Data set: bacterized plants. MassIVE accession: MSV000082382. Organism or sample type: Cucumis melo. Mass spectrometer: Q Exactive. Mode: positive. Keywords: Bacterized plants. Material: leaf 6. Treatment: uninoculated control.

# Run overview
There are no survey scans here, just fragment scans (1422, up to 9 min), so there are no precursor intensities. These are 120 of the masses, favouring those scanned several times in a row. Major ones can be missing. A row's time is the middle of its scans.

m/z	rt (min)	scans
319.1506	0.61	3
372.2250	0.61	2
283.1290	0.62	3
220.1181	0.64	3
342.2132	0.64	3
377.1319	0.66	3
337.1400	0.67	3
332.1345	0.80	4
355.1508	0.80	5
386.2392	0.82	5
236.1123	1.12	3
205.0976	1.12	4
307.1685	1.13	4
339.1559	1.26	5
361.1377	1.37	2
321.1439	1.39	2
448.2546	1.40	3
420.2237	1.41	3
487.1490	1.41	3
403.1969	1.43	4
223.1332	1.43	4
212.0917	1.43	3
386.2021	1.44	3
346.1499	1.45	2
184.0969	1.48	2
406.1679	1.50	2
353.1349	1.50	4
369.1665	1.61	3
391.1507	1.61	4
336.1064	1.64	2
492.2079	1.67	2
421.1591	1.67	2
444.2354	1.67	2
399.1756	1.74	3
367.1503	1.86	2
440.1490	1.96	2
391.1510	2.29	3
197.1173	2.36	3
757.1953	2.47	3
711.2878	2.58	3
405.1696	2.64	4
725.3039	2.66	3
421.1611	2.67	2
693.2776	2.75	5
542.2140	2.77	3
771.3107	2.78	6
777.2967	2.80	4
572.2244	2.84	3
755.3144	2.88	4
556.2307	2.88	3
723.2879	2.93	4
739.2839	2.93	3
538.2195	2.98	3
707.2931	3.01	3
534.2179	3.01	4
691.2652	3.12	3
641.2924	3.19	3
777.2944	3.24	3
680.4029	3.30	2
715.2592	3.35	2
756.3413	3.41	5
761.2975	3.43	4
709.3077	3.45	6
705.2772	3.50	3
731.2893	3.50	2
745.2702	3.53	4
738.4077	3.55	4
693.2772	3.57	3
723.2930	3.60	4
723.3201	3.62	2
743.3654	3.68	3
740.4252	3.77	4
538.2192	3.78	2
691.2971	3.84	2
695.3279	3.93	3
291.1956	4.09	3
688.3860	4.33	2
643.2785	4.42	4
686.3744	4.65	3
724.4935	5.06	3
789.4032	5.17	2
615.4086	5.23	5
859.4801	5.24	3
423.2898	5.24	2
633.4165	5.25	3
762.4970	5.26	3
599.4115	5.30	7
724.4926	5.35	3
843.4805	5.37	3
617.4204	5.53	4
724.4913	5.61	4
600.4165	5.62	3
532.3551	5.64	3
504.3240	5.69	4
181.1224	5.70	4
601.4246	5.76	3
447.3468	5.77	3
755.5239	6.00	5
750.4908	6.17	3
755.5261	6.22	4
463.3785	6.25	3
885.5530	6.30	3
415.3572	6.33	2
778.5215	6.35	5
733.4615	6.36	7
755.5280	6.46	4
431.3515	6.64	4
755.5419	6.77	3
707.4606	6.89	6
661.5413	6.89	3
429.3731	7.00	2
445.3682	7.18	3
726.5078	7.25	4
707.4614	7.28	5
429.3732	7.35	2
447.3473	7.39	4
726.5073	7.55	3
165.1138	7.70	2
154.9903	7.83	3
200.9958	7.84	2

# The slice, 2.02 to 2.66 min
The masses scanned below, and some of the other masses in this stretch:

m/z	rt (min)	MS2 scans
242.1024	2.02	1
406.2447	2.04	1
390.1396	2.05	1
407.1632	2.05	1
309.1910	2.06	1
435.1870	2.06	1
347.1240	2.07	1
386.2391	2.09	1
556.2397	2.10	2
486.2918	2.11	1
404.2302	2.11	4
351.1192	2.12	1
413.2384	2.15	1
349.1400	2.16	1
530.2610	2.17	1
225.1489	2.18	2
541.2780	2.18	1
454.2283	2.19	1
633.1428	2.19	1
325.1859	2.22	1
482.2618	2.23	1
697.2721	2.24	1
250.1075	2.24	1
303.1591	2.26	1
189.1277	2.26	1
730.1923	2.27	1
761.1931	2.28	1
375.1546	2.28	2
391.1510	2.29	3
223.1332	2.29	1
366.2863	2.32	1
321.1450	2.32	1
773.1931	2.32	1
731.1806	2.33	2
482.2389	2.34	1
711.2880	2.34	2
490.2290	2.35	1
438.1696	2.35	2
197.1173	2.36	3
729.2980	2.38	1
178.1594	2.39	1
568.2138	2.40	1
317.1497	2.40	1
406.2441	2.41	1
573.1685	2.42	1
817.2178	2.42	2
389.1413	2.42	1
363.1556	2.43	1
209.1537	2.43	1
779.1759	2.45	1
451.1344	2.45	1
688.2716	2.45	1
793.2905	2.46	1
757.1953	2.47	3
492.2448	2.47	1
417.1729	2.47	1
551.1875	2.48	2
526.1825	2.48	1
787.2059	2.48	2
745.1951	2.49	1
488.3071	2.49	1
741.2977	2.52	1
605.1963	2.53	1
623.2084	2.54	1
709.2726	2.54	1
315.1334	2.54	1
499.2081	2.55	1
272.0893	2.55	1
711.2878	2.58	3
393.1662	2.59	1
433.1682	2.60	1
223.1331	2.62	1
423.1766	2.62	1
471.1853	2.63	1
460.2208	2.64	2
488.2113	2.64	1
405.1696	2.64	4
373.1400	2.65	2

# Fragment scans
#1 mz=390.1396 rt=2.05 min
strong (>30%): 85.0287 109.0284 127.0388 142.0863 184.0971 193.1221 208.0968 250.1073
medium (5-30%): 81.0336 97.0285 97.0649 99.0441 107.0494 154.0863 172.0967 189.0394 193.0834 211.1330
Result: The ion is best explained as C16H24NO10+.
Peak assignments:
- 81.0336 = C5H5O+
- 85.0287 = C4H5O2+
- 97.0285 = C5H5O2+
- 97.0649 = C6H9O+
- 99.0441 = C5H7O2+
- 107.0494 = C7H7O+
- 109.0284 = C6H5O2+
- 127.0388 = C6H7O3+
- 154.0863 = C8H12NO2+
- 172.0967 = C8H14NO3+
- 184.0971 = C9H14NO3+
- 189.0394 = C7H9O6+
- 193.1221 = C12H17O2+
- 208.0968 = C11H14NO3+
- 211.1330 = C12H19O3+
- 250.1073 = C13H16NO4+

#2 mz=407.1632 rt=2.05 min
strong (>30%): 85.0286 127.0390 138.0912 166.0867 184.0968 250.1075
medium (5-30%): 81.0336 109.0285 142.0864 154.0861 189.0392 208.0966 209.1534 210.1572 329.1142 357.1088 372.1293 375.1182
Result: Small ions: 166.0867 C9H12NO2+, 154.0861 C8H12NO2+, 142.0864 C7H12NO2+, 138.0912 C8H12NO+, 127.0390 C6H7O3+, 109.0285 C6H5O2+, 85.0286 C4H5O2+, 81.0336 C5H5O+. Candidate ion formulas, none certain: C20H27N2O5S+, score 0.15. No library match.

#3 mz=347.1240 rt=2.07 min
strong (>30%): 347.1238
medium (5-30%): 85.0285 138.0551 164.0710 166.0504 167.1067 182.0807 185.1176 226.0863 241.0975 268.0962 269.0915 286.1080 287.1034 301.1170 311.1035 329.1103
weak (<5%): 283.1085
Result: C17H19N2O6+; most likely C17H18N2O6 as [M+H]+. No structure assigned. Confidence 0.76.
Peak assignments:
- 85.0285 = C4H5O2+
- 138.0551 = C7H8NO2+
- 164.0710 = C9H10NO2+
- 166.0504 = C8H8NO3+
- 167.1067 = C10H15O2+
- 182.0807 = C9H12NO3+
- 226.0863 = C14H12NO2+
- 241.0975 = C14H13N2O2+
- 268.0962 = C16H14NO3+ loss of CH5NO3
- 269.0915 = C15H13N2O3+ loss of C2H6O3
- 283.1085 = C16H15N2O3+ loss of CH2O2 + H2O
- 286.1080 = C16H16NO4+ loss of CH3NO2
- 287.1034 = C15H15N2O4+ loss of C2H4O2
- 311.1035 = C17H15N2O4+ loss of 2 H2O
- 347.1238 = C17H19N2O6+ (precursor)

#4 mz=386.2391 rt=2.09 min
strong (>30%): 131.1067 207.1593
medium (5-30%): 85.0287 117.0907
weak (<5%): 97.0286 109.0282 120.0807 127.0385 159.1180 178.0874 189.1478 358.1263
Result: C16H36NO9+; most likely C16H32O9 as [M+NH4]+. No structure assigned. Confidence 0.99.
Peak assignments:
- 85.0287 = C4H5O2+
- 117.0907 = C6H13O2+
- 131.1067 = C7H15O2+
- 207.1593 = C10H23O4+

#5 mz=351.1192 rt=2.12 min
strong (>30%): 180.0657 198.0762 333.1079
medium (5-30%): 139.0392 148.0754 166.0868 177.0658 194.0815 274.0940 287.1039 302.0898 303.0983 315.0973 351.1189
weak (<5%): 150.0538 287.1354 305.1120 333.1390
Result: The ion is C16H19N2O7+. Confidence 0.99.
Peak assignments:
- 139.0392 = C7H7O3+
- 148.0754 = C9H10NO+
- 166.0868 = C9H12NO2+
- 177.0658 = C9H9N2O2+
- 180.0657 = C9H10NO3+
- 194.0815 = C10H12NO3+
- 198.0762 = C9H12NO4+
- 274.0940 = C14H14N2O4+•
- 287.1039 = C15H15N2O4+ loss of CH2O2 + H2O
- 302.0898 = C15H14N2O5+•
- 303.0983 = C15H15N2O5+ loss of CH4O2
- 305.1120 = C15H17N2O5+ loss of CH2O2
- 315.0973 = C16H15N2O5+ loss of 2 H2O
- 333.1079 = C16H17N2O6+ loss of H2O
- 351.1189 = C16H19N2O7+ (precursor)

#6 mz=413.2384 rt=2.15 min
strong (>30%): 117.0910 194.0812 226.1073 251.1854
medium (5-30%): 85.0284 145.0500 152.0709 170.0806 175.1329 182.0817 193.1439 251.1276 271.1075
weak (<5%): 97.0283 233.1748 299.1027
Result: C18H37O10+; most likely C18H36O10 as [M+H]+. No structure assigned. Confidence 0.99. Likely class: Organooxygen compounds.
Peak assignments:
- 85.0284 = C4H5O2+
- 97.0283 = C5H5O2+
- 117.0910 = C6H13O2+
- 145.0500 = C6H9O4+
- 175.1329 = C9H19O3+
- 193.1439 = C9H21O4+
- 251.1854 = C12H27O5+

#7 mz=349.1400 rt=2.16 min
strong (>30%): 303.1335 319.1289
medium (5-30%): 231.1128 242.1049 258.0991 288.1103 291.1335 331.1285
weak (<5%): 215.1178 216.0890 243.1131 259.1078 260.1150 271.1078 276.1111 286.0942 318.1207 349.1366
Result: C17H21N2O6+; most likely C17H20N2O6 as [M+H]+. No structure assigned. Confidence 0.94.
Peak assignments:
- 231.1128 = C13H15N2O2+
- 242.1049 = C14H14N2O2+•
- 291.1335 = C15H19N2O4+ loss of C2H2O2
- 303.1335 = C16H19N2O4+ loss of CH2O2
- 319.1289 = C16H19N2O5+ loss of CH2O
- 331.1285 = C17H19N2O5+ loss of H2O
- 349.1366 = C17H21N2O6+ (precursor)

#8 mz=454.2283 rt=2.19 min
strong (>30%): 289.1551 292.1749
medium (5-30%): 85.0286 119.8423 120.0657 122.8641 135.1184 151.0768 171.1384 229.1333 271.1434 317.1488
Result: The ion is C19H36NO11+. This scan alone may not settle the call. Confidence 0.92.
Peak assignments:
- 85.0286 = C4H5O2+
- 120.0657 = C4H10NO3+
- 171.1384 = C10H19O2+
- 292.1749 = C13H26NO6+

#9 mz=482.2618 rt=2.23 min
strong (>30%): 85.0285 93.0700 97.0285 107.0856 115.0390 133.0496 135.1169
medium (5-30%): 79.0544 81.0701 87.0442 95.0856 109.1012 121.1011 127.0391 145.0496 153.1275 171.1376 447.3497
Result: Level 3: related to the [M+NH4]+ ion of a known compound, CC(O)C=CC1C(C)CC(OC2OC(COC3OCC(O)(CO)C3O)C(O)C(O)C2O)CC1(C)C, with -C3H6 (-42.0470 Da). Ion C21H40NO11+, neutral C21H36O11. The scaffold is a hypothesis.
Peak assignments:
- 79.0544 = C6H7+
- 81.0701 = C6H9+
- 85.0285 = C4H5O2+
- 87.0442 = C4H7O2+
- 93.0700 = C7H9+
- 95.0856 = C7H11+
- 97.0285 = C5H5O2+
- 107.0856 = C8H11+
- 109.1012 = C8H13+
- 115.0390 = C5H7O3+
- 121.1011 = C9H13+
- 127.0391 = C6H7O3+
- 133.0496 = C5H9O4+
- 135.1169 = C10H15+
- 145.0496 = C6H9O4+
- 153.1275 = C10H17O+
- 171.1376 = C10H19O2+

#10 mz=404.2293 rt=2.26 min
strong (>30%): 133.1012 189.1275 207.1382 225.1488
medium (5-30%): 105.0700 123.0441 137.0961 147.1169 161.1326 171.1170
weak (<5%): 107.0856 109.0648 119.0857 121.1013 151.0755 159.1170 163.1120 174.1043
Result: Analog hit: a known compound | CC(=O)CCC1=C(C)C(OC2OC(CO)C(O)C(O)C2O)C(O)CC1(C)C | [M+NH4]+ | delta -2.0157 | -H2. So [M+NH4]+ of C19H30O8. The formula is firmer than the structure.
Peak assignments:
- 105.0700 = C8H9+
- 107.0856 = C8H11+
- 109.0648 = C7H9O+
- 119.0857 = C9H11+
- 121.1013 = C9H13+
- 133.1012 = C10H13+
- 147.1169 = C11H15+
- 161.1326 = C12H17+
- 171.1170 = C13H15+
- 189.1275 = C13H17O+
- 207.1382 = C13H19O2+
- 225.1488 = C13H21O3+

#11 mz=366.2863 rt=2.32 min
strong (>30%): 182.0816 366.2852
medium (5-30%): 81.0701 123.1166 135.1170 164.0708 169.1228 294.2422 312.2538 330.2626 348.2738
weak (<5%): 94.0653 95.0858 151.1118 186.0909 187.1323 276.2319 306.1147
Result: Losses from the precursor: 3 H2O to 312.2538. Candidate ion formulas, none certain: C18H40NO6+, score 0.84. If C18H40NO6+: peaks explained: 348.2738 C18H38NO5+, 312.2538 C18H34NO3+, 294.2422 C18H32NO2+, 276.2319 C18H30NO+, 187.1323 C10H19O3+, 169.1228 C10H17O2+, 151.1118 C10H15O+, 135.1170 C10H15+, 123.1166 C9H15+, 95.0858 C7H11+, 94.0653 C6H8N+, 81.0701 C6H9+. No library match.

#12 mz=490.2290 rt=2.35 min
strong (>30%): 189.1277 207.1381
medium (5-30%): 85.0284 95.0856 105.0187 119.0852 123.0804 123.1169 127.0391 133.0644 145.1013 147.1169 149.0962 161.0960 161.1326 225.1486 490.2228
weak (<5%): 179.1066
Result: C22H36NO11+; most likely C22H32O11 as [M+NH4]+. No structure assigned. Confidence 0.95.
Peak assignments:
- 85.0284 = C4H5O2+
- 95.0856 = C7H11+
- 105.0187 = C3H5O4+
- 119.0852 = C9H11+
- 123.0804 = C8H11O+
- 123.1169 = C9H15+
- 127.0391 = C6H7O3+
- 133.0644 = C9H9O+
- 145.1013 = C11H13+
- 147.1169 = C11H15+
- 149.0962 = C10H13O+
- 161.0960 = C11H13O+
- 161.1326 = C12H17+
- 179.1066 = C11H15O2+
- 189.1277 = C13H17O+
- 207.1381 = C13H19O2+
- 225.1486 = C13H21O3+
- 490.2228 = C22H36NO11+ (precursor)

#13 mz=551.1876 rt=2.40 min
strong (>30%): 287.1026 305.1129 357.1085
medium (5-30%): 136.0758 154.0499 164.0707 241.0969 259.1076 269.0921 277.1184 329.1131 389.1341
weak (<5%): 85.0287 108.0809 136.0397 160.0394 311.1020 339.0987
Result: C25H31N2O12+; most likely C25H30N2O12 as [M+H]+. No structure assigned. Confidence 0.86.
Peak assignments:
- 136.0758 = C8H10NO+
- 154.0499 = C7H8NO3+
- 164.0707 = C9H10NO2+
- 241.0969 = C14H13N2O2+
- 259.1076 = C14H15N2O3+
- 269.0921 = C15H13N2O3+
- 277.1184 = C14H17N2O4+
- 287.1026 = C15H15N2O4+
- 305.1129 = C15H17N2O5+
- 329.1131 = C17H17N2O5+
- 339.0987 = C18H15N2O5+
- 357.1085 = C18H17N2O6+
- 389.1341 = C19H21N2O7+

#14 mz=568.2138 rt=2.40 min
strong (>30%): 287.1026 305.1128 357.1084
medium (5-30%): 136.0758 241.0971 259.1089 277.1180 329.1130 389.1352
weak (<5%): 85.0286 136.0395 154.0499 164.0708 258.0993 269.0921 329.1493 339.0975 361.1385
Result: Elutes with scan 13, and together they fit one molecule, C25H30N2O12, as [M+H]+ there and [M+NH4]+ here. So this ion is probably C25H34N3O12+.
Peak assignments:
- 136.0758 = C8H10NO+
- 164.0708 = C9H10NO2+
- 241.0971 = C14H13N2O2+
- 259.1089 = C14H15N2O3+
- 277.1180 = C14H17N2O4+
- 287.1026 = C15H15N2O4+
- 305.1128 = C15H17N2O5+
- 329.1130 = C17H17N2O5+
- 357.1084 = C18H17N2O6+
- 389.1352 = C19H21N2O7+

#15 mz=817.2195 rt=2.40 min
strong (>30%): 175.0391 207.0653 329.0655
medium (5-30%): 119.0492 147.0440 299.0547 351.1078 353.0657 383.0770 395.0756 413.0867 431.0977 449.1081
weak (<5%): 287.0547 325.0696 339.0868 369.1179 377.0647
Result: Tentatively 7-O-(6-sinapoylglucosyl)isoorientin, COc1cc(C=CC(=O)OCC2OC(Oc3cc4oc(-c5ccc(O)c(O)c5)cc(=O)c4c(O)c3C3OC(CO)C(O)C(O)C3O)C(O)C(O)C2O)cc(OC)c1O or a related isomer (C38H40O20, [M+H]+). Confidence 0.53. Likely class: Flavonoids.
Peak assignments:
- 119.0492 = C8H7O+
- 147.0440 = C9H7O2+
- 175.0391 = C10H7O3+
- 207.0653 = C11H11O4+
- 299.0547 = C16H11O6+
- 329.0655 = C17H13O7+
- 351.1078 = C17H19O8+
- 353.0657 = C19H13O7+
- 383.0770 = C20H15O8+
- 395.0756 = C21H15O8+
- 413.0867 = C21H17O9+
- 431.0977 = C21H19O10+
- 449.1081 = C21H21O11+
Chance of each structure for C38H40O20 [M+H]+:
- 0.27 7-O-(6-sinapoylglucosyl)isoorientin, COc1cc(C=CC(=O)OCC2OC(Oc3cc4oc(-c5ccc(O)c(O)c5)cc(=O)c4c(O)c3C3OC(CO)C(O)C(O)C3O)C(O)C(O)C2O)cc(OC)c1O
- 0.73 something else

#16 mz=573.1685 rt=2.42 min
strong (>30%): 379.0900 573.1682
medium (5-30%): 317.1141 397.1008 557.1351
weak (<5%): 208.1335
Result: Comes out with scan 13, and the two masses fit one molecule, C25H30N2O12, as [M+H]+ there and [M+Na]+ here. The ion is then C25H30N2NaO12+.
Peak assignments:
- 208.1335 = C12H18NO2+
- 379.0900 = C18H16N2NaO6+
- 397.1008 = C18H18N2NaO7+
- 573.1682 = C25H30N2NaO12+ (precursor)

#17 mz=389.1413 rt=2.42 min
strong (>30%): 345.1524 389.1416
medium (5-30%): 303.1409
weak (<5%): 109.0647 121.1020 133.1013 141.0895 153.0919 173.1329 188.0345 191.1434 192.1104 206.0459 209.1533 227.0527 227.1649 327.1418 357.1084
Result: Best ion formula, uncertain: C15H26NaO10+. Confidence 0.51.
Peak assignments:
- 133.1013 = C10H13+
- 191.1434 = C13H19O+
- 209.1533 = C13H21O2+
- 227.1649 = C13H23O3+
- 303.1409 = C12H24NaO7+ loss of C3H2O3
- 327.1418 = C14H24NaO7+ loss of CH2O3
- 345.1524 = C14H26NaO8+ loss of CO2
- 389.1416 = C15H26NaO10+ (precursor)

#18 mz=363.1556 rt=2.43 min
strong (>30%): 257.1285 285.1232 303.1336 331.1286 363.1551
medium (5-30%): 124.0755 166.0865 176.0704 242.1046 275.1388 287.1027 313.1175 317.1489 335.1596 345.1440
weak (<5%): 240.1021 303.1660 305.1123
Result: C18H23N2O6+; most likely C18H22N2O6 as [M+H]+. No structure assigned. Confidence 0.94.
Peak assignments:
- 124.0755 = C7H10NO+
- 166.0865 = C9H12NO2+
- 176.0704 = C10H10NO2+
- 257.1285 = C15H17N2O2+
- 275.1388 = C15H19N2O3+ loss of C3H4O3
- 285.1232 = C16H17N2O3+ loss of C2H6O3
- 287.1027 = C15H15N2O4+ loss of C3H8O2
- 303.1336 = C16H19N2O4+ loss of C2H4O2
- 313.1175 = C17H17N2O4+
- 317.1489 = C17H21N2O4+ loss of CH2O2
- 331.1286 = C17H19N2O5+ loss of CH4O
- 335.1596 = C17H23N2O5+ loss of CO
- 345.1440 = C18H21N2O5+ loss of H2O
- 363.1551 = C18H23N2O6+ (precursor)

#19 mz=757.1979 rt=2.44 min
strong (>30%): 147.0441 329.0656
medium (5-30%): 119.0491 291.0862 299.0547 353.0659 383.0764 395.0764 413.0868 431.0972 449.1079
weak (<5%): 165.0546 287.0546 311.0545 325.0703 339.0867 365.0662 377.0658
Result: [M+H]+ of C36H36O18: Isoorientin 2''-[p-coumaroyl-(->6)-glucoside], O=C(C=Cc1ccc(O)cc1)OCC1OC(OC2C(c3c(O)cc4oc(-c5ccc(O)c(O)c5)cc(=O)c4c3O)OC(CO)C(O)C2O)C(O)C(O)C1O, or an isomer much like it. Confidence 0.99. Likely class: Flavonoids.
Peak assignments:
- 119.0491 = C8H7O+
- 147.0441 = C9H7O2+
- 291.0862 = C15H15O6+
- 299.0547 = C16H11O6+
- 325.0703 = C18H13O6+
- 329.0656 = C17H13O7+
- 353.0659 = C19H13O7+
- 377.0658 = C21H13O7+
- 383.0764 = C20H15O8+
- 395.0764 = C21H15O8+
- 413.0868 = C21H17O9+
- 431.0972 = C21H19O10+
- 449.1079 = C21H21O11+
Chance of each structure for C36H36O18 [M+H]+:
- 0.10 Isoorientin 2''-[p-coumaroyl-(->6)-glucoside], O=C(C=Cc1ccc(O)cc1)OCC1OC(OC2C(c3c(O)cc4oc(-c5ccc(O)c(O)c5)cc(=O)c4c3O)OC(CO)C(O)C2O)C(O)C(O)C1O
- 0.07 O=C(C=Cc1ccc(O)cc1)OCC1OC(Oc2cc3oc(-c4ccc(O)c(O)c4)cc(=O)c3c(O)c2C2OC(CO)C(O)C(O)C2O)C(O)C(O)C1O (in silico)
- 0.83 something else

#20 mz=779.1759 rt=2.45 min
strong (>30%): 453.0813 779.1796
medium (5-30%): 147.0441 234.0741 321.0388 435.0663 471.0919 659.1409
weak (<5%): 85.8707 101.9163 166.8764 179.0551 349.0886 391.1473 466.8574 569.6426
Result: Elutes with scan 19, and together they fit one molecule, C36H36O18, as [M+H]+ there and [M+Na]+ here. The ion is then C36H36NaO18+.
Peak assignments:
- 147.0441 = C9H7O2+
- 179.0551 = C6H11O6+
- 349.0886 = C15H18NaO8+
- 659.1409 = C34H27O14+
- 779.1796 = C36H36NaO18+ (precursor)
Chance of each structure for C36H36O18 [M+Na]+:
- 0.14 Isoorientin 2''-[p-coumaroyl-(->6)-glucoside], O=C(C=Cc1ccc(O)cc1)OCC1OC(OC2C(c3c(O)cc4oc(-c5ccc(O)c(O)c5)cc(=O)c4c3O)OC(CO)C(O)C2O)C(O)C(O)C1O
- 0.86 something else

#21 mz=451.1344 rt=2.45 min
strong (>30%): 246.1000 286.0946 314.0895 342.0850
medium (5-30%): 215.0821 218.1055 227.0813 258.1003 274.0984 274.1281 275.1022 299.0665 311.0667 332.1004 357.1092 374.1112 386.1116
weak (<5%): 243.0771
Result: Candidate ion formulas, none certain: C20H23N2O10+, score 0.36. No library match.

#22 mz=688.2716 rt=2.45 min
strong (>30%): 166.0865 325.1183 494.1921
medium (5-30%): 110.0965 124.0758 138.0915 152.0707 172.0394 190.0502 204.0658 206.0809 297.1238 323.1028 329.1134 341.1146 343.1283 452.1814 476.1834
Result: C33H42N3O13+; most likely C33H41N3O13 as [M+H]+. No structure assigned. Confidence 0.72.
Peak assignments:
- 110.0965 = C7H12N+
- 124.0758 = C7H10NO+
- 138.0915 = C8H12NO+
- 152.0707 = C8H10NO2+
- 166.0865 = C9H12NO2+
- 172.0394 = C10H6NO2+
- 190.0502 = C10H8NO3+
- 204.0658 = C11H10NO3+
- 206.0809 = C11H12NO3+
- 297.1238 = C17H17N2O3+
- 323.1028 = C18H15N2O4+
- 325.1183 = C18H17N2O4+
- 329.1134 = C17H17N2O5+
- 341.1146 = C18H17N2O5+
- 343.1283 = C18H19N2O5+
- 452.1814 = C24H26N3O6+
- 494.1921 = C26H28N3O7+

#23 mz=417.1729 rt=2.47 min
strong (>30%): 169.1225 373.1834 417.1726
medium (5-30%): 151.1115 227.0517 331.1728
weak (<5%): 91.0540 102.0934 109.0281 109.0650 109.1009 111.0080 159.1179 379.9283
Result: C17H30NaO10+; most likely C17H30O10 as [M+Na]+. No structure assigned. Confidence 0.89. Likely class: Fatty Acyls. This scan alone may not settle the call.
Peak assignments:
- 109.0281 = C6H5O2+
- 109.0650 = C7H9O+
- 109.1009 = C8H13+
- 111.0080 = C5H3O3+
- 151.1115 = C10H15O+
- 159.1179 = C12H15+
- 169.1225 = C10H17O2+
- 331.1728 = C14H28NaO7+ loss of C3H2O3
- 373.1834 = C16H30NaO8+ loss of CO2
- 417.1726 = C17H30NaO10+ (precursor)

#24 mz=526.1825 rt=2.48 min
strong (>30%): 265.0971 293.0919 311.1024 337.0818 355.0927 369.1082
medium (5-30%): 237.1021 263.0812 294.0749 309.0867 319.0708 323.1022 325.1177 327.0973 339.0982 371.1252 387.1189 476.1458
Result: Losses from the precursor: C8H13NO5 to 323.1022. Candidate ion formulas, none certain: C26H28N3O9+, score 0.17. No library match.

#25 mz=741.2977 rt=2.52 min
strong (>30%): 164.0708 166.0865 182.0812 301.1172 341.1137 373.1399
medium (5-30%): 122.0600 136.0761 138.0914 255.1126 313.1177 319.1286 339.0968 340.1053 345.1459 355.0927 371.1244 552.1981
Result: Small ions: 138.0914 C8H12NO+, 136.0761 C8H10NO+, 122.0600 C7H8NO+. Commonly read as 136.0761 (tyrosine immonium), though other structures fit. Formula: undetermined. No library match.

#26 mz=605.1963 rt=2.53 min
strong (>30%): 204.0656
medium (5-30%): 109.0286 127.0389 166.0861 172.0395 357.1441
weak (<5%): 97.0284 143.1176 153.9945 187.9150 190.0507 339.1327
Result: Small ions: 127.0389 C6H7O3+, 109.0286 C6H5O2+. Candidate ion formulas, none certain: C26H34N2NaO13+, score 0.35; C32H33N2O8S+, score 0.10. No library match.

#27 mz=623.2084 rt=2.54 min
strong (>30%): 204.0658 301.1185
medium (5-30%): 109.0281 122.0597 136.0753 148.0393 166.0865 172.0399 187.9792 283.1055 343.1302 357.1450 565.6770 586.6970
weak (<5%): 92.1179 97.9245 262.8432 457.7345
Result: Candidate ion formulas, none certain: C28H35N2O14+, score 0.60. If C28H35N2O14+: peaks explained: 357.1450 C19H21N2O5+, 343.1302 C18H19N2O5+, 301.1185 C16H17N2O4+, 204.0658 C11H10NO3+, 172.0399 C10H6NO2+, 166.0865 C9H12NO2+, 148.0393 C8H6NO2+, 136.0753 C8H10NO+, 122.0597 C7H8NO+, 109.0281 C6H5O2+. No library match.

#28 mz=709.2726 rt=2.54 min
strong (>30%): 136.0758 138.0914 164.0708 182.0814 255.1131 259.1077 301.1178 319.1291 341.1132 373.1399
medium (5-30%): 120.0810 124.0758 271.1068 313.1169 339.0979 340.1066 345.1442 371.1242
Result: Best ion formula, uncertain: C35H41N4O12+. Confidence 0.56.
Peak assignments:
- 120.0810 = C8H10N+
- 124.0758 = C7H10NO+
- 136.0758 = C8H10NO+
- 138.0914 = C8H12NO+
- 164.0708 = C9H10NO2+
- 182.0814 = C9H12NO3+
- 255.1131 = C15H15N2O2+
- 259.1077 = C14H15N2O3+
- 271.1068 = C15H15N2O3+
- 301.1178 = C16H17N2O4+
- 313.1169 = C14H19NO7+•
- 319.1291 = C16H19N2O5+
- 339.0979 = C18H15N2O5+
- 340.1066 = C18H16N2O5+•
- 341.1132 = C18H17N2O5+
- 345.1442 = C18H21N2O5+
- 371.1242 = C19H19N2O6+
- 373.1399 = C19H21N2O6+

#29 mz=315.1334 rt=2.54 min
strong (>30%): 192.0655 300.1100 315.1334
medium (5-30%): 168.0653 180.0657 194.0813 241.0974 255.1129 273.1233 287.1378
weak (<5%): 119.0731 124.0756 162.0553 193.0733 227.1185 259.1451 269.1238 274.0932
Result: Likely metal adduct ion. Confidence 0.64.

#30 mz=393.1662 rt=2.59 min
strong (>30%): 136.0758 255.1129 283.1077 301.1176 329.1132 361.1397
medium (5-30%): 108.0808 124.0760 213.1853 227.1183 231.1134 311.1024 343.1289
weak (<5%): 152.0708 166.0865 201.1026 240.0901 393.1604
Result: C19H25N2O7+; most likely C19H24N2O7 as [M+H]+. No structure assigned. Confidence 0.78.
Peak assignments:
- 108.0808 = C7H10N+
- 124.0760 = C7H10NO+
- 136.0758 = C8H10NO+
- 227.1183 = C14H15N2O+
- 231.1134 = C13H15N2O2+
- 255.1129 = C15H15N2O2+
- 283.1077 = C16H15N2O3+
- 301.1176 = C16H17N2O4+ loss of C3H8O3
- 311.1024 = C17H15N2O4+
- 329.1132 = C17H17N2O5+
- 343.1289 = C18H19N2O5+
- 361.1397 = C18H21N2O6+ loss of CH4O

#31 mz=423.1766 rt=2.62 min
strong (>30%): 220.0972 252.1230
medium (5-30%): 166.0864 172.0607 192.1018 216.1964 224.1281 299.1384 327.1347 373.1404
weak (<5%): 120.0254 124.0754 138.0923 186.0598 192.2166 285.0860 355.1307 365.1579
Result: C20H27N2O8+; most likely C20H26N2O8 as [M+H]+. No structure assigned. Confidence 0.72.
Peak assignments:
- 138.0923 = C8H12NO+
- 166.0864 = C9H12NO2+
- 172.0607 = C7H10NO4+
- 192.1018 = C11H14NO2+
- 220.0972 = C12H14NO3+
- 224.1281 = C12H18NO3+
- 252.1230 = C13H18NO4+
- 299.1384 = C17H19N2O3+
- 327.1347 = C18H19N2O4+
- 373.1404 = C19H21N2O6+

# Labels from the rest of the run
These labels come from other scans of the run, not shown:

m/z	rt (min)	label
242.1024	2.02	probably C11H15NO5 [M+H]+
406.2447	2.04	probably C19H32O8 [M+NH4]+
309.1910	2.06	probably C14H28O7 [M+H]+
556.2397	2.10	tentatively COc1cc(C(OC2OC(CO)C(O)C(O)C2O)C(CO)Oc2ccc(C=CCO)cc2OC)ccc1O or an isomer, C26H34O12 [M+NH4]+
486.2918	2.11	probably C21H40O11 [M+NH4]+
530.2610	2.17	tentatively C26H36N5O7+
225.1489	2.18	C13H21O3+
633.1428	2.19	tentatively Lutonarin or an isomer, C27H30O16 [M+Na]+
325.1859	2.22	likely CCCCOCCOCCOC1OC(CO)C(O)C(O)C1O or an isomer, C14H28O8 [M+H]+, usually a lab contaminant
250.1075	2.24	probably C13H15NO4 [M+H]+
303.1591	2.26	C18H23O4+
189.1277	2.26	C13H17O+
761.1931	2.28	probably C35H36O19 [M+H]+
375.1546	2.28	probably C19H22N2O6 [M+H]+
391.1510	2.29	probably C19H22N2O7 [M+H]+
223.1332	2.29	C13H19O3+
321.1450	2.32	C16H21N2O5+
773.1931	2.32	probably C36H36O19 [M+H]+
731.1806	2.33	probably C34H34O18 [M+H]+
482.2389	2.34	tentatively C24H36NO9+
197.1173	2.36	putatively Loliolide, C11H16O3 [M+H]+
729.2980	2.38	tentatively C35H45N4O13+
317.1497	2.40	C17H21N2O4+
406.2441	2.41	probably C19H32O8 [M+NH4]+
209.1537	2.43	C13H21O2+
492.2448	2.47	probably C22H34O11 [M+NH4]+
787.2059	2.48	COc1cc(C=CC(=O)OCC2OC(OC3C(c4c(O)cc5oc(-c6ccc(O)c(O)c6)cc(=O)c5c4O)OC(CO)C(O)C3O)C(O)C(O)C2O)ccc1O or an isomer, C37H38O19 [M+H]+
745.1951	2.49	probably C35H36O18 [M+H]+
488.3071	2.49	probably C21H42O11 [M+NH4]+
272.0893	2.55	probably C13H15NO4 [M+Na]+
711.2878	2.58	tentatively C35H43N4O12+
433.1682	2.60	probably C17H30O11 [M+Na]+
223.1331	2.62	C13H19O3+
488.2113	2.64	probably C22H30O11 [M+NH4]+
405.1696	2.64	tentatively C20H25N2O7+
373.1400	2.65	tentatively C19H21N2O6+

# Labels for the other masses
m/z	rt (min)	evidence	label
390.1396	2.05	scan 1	C16H24NO10+
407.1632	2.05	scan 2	unknown
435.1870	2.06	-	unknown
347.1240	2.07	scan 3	probably C17H18N2O6 [M+H]+
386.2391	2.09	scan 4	probably C16H32O9 [M+NH4]+
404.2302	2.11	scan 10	probably C19H30O8 [M+NH4]+
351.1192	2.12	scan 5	C16H19N2O7+
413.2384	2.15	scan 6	probably C18H36O10 [M+H]+
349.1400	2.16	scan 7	probably C17H20N2O6 [M+H]+
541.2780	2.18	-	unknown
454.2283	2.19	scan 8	probably C19H36NO11+
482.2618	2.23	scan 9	probably C21H36O11 [M+NH4]+
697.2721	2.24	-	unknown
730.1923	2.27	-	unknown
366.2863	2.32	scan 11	unknown
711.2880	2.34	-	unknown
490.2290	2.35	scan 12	probably C22H32O11 [M+NH4]+
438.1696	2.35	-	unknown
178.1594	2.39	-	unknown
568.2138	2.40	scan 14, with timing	probably [M+NH4]+ of the molecule that gives 551.1875 (C25H30N2O12)
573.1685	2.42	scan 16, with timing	probably [M+Na]+ of the molecule that gives 551.1875 (C25H30N2O12)
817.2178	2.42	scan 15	tentatively 7-O-(6-sinapoylglucosyl)isoorientin or an isomer, C38H40O20 [M+H]+
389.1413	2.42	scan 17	tentatively C15H26NaO10+
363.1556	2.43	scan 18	probably C18H22N2O6 [M+H]+
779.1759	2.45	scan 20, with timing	probably [M+Na]+ of the molecule that gives 757.1953 (C36H36O18)
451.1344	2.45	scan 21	unknown
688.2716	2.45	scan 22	probably C33H41N3O13 [M+H]+
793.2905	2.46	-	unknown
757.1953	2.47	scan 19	Isoorientin 2''-[p-coumaroyl-(->6)-glucoside] or an isomer, C36H36O18 [M+H]+
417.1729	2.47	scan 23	probably C17H30O10 [M+Na]+
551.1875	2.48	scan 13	probably C25H30N2O12 [M+H]+
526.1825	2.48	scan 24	unknown
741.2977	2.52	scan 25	unknown
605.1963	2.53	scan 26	unknown
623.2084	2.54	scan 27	unknown
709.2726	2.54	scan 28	tentatively C35H41N4O12+
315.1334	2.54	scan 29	probably a metal adduct ion
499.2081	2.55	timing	probably [2M+H]+ of the molecule that gives 272.0893 (C13H15NO4)
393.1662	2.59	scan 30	probably C19H24N2O7 [M+H]+
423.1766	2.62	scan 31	probably C20H26N2O8 [M+H]+
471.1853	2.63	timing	probably [M+H]+ of the molecule that gives 488.2113 (C22H30O11)
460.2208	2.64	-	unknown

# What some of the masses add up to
- At 2.47 min, 2 masses probably come from one molecule, Isoorientin 2''-[p-coumaroyl-(->6)-glucoside] or an isomer (C36H36O18): 757.1953 [M+H]+ and 779.1759 [M+Na]+.
- At 2.48 min, 3 masses probably come from one molecule, C25H30N2O12: 551.1875 [M+H]+, 573.1685 [M+Na]+ and 568.2138 [M+NH4]+.
- At 2.55 min, 2 masses probably come from one molecule, C13H15NO4: 272.0893 [M+Na]+ and 499.2081 [2M+H]+.
- At 2.64 min, 2 masses probably come from one molecule, C22H30O11: 488.2113 [M+NH4]+ and 471.1853 [M+H]+.